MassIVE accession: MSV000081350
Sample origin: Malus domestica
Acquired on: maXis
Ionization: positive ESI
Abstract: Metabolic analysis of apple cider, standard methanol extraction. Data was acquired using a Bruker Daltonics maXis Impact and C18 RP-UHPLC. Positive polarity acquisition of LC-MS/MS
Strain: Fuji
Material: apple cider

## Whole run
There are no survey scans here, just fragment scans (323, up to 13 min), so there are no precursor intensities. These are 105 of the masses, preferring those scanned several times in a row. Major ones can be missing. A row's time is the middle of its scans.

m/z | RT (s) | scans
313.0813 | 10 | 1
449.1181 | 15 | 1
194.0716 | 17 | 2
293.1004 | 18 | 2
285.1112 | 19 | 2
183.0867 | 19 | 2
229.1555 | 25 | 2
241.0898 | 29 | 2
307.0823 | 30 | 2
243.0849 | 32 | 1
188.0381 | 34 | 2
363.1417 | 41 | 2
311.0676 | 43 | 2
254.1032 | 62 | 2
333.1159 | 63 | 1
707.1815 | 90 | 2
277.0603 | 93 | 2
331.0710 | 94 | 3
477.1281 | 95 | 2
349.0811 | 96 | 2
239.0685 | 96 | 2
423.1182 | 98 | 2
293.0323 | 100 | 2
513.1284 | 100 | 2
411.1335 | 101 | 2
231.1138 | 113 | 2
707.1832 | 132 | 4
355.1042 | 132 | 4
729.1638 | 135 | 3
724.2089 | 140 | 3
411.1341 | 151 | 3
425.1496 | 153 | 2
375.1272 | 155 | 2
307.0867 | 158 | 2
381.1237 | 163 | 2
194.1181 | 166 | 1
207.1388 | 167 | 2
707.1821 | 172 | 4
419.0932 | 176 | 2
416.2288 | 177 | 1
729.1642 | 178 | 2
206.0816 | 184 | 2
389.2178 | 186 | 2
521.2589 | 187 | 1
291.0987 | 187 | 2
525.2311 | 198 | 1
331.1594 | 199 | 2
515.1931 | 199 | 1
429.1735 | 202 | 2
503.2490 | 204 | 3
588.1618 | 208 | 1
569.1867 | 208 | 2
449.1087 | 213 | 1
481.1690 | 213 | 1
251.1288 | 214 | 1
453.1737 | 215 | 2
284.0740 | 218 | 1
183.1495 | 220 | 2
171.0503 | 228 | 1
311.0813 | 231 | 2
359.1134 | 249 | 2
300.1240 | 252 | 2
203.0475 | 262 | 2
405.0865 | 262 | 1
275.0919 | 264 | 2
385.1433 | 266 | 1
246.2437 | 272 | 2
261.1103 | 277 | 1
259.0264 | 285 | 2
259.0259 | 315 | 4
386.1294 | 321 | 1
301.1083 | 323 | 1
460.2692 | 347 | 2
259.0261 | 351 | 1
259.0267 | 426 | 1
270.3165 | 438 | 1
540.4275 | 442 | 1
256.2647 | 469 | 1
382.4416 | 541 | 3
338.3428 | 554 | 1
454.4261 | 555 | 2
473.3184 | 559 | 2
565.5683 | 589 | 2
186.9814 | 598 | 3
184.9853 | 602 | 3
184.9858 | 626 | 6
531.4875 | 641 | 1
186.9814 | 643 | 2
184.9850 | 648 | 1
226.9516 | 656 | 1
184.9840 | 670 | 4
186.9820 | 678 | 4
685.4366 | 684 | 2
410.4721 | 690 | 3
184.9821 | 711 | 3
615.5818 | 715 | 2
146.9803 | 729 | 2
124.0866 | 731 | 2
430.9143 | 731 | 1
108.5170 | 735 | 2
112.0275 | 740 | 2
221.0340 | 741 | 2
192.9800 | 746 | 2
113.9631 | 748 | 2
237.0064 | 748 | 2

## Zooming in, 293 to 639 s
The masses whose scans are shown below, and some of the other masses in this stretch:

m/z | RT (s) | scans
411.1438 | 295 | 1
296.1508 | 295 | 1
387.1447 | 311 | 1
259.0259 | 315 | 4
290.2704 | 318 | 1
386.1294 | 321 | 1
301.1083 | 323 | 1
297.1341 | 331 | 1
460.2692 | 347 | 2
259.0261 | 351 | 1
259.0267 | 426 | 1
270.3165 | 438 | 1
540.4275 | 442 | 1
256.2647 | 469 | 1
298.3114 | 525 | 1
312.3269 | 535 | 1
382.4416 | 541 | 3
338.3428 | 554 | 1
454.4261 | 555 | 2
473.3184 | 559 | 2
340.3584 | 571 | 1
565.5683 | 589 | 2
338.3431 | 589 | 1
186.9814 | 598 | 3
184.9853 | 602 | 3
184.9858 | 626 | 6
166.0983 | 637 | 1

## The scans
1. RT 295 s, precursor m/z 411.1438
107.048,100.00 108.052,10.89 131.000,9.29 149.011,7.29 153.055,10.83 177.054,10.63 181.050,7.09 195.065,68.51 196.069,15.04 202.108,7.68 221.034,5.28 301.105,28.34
Low-mass fragments fit 153.055 C8H9O3+. Candidate ion formulas, none certain: C17H24N4O6P+ 0.09.

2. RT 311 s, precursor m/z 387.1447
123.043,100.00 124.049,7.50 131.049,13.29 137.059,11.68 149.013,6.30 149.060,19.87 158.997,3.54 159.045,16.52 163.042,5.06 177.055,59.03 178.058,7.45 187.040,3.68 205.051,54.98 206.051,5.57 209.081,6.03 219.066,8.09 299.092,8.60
The ion is C21H23O7+. (p = 0.94).
Peak assignments: m/z 299.092 C17H15O5+ loss of C4H8O2; m/z 209.081 C11H13O4+; m/z 177.055 C10H9O3+; m/z 159.045 C10H7O2+; m/z 149.060 C9H9O2+; m/z 137.059 C8H9O2+; m/z 131.049 C9H7O+; m/z 123.043 C7H7O2+

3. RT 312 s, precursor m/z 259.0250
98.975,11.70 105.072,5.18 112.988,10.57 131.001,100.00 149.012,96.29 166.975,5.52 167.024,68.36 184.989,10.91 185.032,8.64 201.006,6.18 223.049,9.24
Likely metal adduct ion. (p = 0.82)

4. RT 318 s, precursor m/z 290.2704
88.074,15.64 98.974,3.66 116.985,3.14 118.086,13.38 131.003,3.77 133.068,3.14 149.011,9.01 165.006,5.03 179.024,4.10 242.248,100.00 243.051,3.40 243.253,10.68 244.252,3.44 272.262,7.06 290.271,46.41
Best ion formula, uncertain: C16H36NO3+. A better scan would help confirm this. (p = 0.75).
Peak assignments: m/z 290.271 precursor; m/z 242.248 C15H32NO+ loss of CH4O2; m/z 118.086 C5H12NO2+

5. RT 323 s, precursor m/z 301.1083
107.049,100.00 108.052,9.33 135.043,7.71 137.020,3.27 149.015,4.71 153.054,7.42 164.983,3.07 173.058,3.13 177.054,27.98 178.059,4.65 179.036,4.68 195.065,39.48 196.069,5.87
Likely formula C17H16O5 ([M+H]+, ion C17H17O5+). (p = 0.89).
Peak assignments: m/z 195.065 C10H11O4+; m/z 177.054 C10H9O3+; m/z 153.054 C8H9O3+; m/z 135.043 C8H7O2+; m/z 107.049 C7H7O+

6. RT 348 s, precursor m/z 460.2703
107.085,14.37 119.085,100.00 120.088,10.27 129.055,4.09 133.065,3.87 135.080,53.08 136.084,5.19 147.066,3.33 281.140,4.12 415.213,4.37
Low-mass fragments fit 135.080 C9H11O+, 119.085 C9H11+, 107.085 C8H11+. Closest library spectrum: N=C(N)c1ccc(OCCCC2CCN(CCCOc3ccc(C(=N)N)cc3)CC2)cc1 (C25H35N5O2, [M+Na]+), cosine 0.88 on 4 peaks; too weak to name it.

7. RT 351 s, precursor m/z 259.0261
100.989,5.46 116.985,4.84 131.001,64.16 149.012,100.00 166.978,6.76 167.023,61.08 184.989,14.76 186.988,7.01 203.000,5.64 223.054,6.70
Likely metal adduct ion. (p = 0.82)

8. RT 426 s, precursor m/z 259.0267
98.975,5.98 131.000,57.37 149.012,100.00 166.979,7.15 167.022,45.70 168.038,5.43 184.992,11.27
Likely metal adduct ion. (p = 0.82)

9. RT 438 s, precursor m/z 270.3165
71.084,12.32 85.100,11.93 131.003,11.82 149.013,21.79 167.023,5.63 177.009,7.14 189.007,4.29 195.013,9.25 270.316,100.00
The ion is C18H40N+. A better scan would help confirm this.

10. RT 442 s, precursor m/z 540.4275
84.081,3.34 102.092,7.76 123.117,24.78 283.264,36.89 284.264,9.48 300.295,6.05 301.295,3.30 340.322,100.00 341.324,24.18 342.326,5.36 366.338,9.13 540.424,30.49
Likely formula C31H57NO6 ([M+H]+, ion C31H58NO6+). (p = 0.81).
Peak assignments: m/z 540.424 precursor; m/z 340.322 C21H42NO2+; m/z 283.264 C18H35O2+; m/z 123.117 C9H15+; m/z 102.092 C5H12NO+
Ranked candidates for C31H57NO6 [M+H]+: CCCCCCCCCCCCCCCC(=O)OCCN1C(C)(C)CC(OC(=O)CCC(=O)O)CC1(C)C (in silico) (0.23); not listed (0.77)

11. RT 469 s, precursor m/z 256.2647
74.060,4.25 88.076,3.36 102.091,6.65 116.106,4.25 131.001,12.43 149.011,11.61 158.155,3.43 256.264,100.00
Likely formula C16H33NO ([M+H]+, ion C16H34NO+).

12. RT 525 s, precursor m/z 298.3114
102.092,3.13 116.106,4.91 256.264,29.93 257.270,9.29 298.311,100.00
Likely formula C19H39NO ([M+H]+, ion C19H40NO+). (p = 0.99).
Peak assignments: m/z 298.311 precursor; m/z 256.264 C16H34NO+ loss of C3H6; m/z 116.106 C6H14NO+; m/z 102.092 C5H12NO+
Ranked candidates for C19H39NO [M+H]+: Hexadecanoic acid propylamide, CCCCCCCCCCCCCCCC(=O)NCCC (0.15); Palmitoylisopropylamide, CCCCCCCCCCCCCCCC(=O)NC(C)C (0.09); not listed (0.76)

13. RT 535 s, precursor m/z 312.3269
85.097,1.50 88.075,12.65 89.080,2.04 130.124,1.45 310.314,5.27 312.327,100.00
Likely formula C20H41NO ([M+H]+, ion C20H42NO+). A better scan would help confirm this. (p = 0.81).
Peak assignments: m/z 312.327 precursor; m/z 88.075 C4H10NO+

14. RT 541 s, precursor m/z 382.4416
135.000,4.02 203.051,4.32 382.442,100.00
Best ion formula, uncertain: C26H56N+. A better scan would help confirm this.

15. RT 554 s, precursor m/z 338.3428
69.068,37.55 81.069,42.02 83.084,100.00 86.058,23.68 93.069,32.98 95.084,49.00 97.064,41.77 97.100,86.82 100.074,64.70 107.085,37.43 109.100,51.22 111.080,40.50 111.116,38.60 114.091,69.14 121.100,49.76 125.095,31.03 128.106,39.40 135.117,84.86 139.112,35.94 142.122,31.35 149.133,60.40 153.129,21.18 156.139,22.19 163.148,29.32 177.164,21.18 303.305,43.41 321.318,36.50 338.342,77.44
The ion is C22H44NO+. A better scan would help confirm this. (p = 0.98).
Peak assignments: m/z 338.342 precursor; m/z 303.305 C22H39+ loss of H2O + NH3; m/z 177.164 C13H21+; m/z 163.148 C12H19+; m/z 149.133 C11H17+; m/z 142.122 C8H16NO+; m/z 139.112 C9H15O+; m/z 135.117 C10H15+; m/z 125.095 C8H13O+; m/z 121.100 C9H13+; m/z 114.091 C6H12NO+; m/z 111.116 C8H15+; m/z 111.080 C7H11O+; m/z 109.100 C8H13+; m/z 107.085 C8H11+; m/z 81.069 C6H9+

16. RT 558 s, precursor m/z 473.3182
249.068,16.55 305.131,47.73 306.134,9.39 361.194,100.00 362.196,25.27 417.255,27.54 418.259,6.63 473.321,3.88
Likely formula C29H45O3P ([M+H]+, ion C29H46O3P+).

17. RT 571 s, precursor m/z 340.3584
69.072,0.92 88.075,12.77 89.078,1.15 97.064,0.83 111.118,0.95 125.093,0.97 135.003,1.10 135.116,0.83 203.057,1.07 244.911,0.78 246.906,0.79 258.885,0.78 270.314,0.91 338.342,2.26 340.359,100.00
Likely formula C22H45NO ([M+H]+, ion C22H46NO+). A better scan would help confirm this. (p = 0.91).
Peak assignments: m/z 340.359 precursor; m/z 270.314 C18H40N+ loss of C4H6O; m/z 135.116 C10H15+; m/z 97.064 C6H9O+; m/z 88.075 C4H10NO+
Ranked candidates for C22H45NO [M+H]+: N-octadecylbutanamide, CCCCCCCCCCCCCCCCCCNC(=O)CCC (0.32); 4-octadecylmorpholine, CCCCCCCCCCCCCCCCCCN1CCOCC1 (0.04); Docosanamide, CCCCCCCCCCCCCCCCCCCCCC(N)=O (0.03); 2-methyl-N-octadecylpropanamide, CCCCCCCCCCCCCCCCCCNC(=O)C(C)C (0.03); not listed (0.58)

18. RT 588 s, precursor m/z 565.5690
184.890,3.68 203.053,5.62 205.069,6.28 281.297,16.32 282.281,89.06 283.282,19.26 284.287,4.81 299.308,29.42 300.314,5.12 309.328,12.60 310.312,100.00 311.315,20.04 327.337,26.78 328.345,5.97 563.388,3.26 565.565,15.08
Best ion formula, uncertain: C36H73N2O2+. The call may need more than this one scan.

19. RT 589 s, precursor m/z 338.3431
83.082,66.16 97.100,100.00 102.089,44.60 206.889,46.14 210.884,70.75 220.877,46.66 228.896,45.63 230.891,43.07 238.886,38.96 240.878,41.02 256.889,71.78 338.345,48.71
Best ion formula, uncertain: C22H44NO+. A better scan would help confirm this. Much of the strong signal is not assigned to this ion.

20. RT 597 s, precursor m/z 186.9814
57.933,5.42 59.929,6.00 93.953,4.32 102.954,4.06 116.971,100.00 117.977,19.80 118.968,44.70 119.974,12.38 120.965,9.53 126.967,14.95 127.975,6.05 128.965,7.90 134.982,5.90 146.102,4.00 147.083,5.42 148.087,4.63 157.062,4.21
Likely inorganic or metal-containing ion. (p = 0.80)

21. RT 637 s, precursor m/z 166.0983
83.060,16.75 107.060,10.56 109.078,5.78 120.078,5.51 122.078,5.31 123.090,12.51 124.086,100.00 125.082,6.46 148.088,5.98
Likely formula C8H11N3O ([M+H]+, ion C8H12N3O+). (p = 0.98).
Peak assignments: m/z 124.086 C6H10N3+ loss of C2H2O; m/z 107.060 C6H7N2+ loss of C2H5NO; m/z 83.060 C4H7N2+ loss of C4H5NO

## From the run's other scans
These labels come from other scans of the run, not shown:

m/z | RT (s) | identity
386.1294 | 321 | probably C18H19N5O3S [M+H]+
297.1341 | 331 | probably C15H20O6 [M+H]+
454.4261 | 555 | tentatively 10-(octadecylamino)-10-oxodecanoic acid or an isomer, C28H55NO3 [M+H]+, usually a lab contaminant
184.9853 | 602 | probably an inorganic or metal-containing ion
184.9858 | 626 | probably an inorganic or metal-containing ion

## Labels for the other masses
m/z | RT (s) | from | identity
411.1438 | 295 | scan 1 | no label
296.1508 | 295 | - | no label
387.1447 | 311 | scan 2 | C21H23O7+
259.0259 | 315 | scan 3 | probably a metal adduct ion
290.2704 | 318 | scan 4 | tentatively C16H36NO3+
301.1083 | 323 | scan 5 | probably C17H16O5 [M+H]+
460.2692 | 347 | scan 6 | no label
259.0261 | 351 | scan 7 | probably a metal adduct ion
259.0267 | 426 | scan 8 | probably a metal adduct ion
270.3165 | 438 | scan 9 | probably C18H40N+
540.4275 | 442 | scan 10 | probably C31H57NO6 [M+H]+
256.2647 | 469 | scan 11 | probably C16H33NO [M+H]+
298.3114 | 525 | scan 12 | probably C19H39NO [M+H]+
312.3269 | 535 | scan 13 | probably C20H41NO [M+H]+
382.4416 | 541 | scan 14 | tentatively C26H56N+
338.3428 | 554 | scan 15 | probably C22H44NO+
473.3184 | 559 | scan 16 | probably C29H45O3P [M+H]+
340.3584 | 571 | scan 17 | probably C22H45NO [M+H]+
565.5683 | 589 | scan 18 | tentatively C36H73N2O2+
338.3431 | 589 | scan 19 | tentatively C22H44NO+ (the spectrum may be mixed)
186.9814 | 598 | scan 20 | probably an inorganic or metal-containing ion
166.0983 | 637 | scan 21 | probably C8H11N3O [M+H]+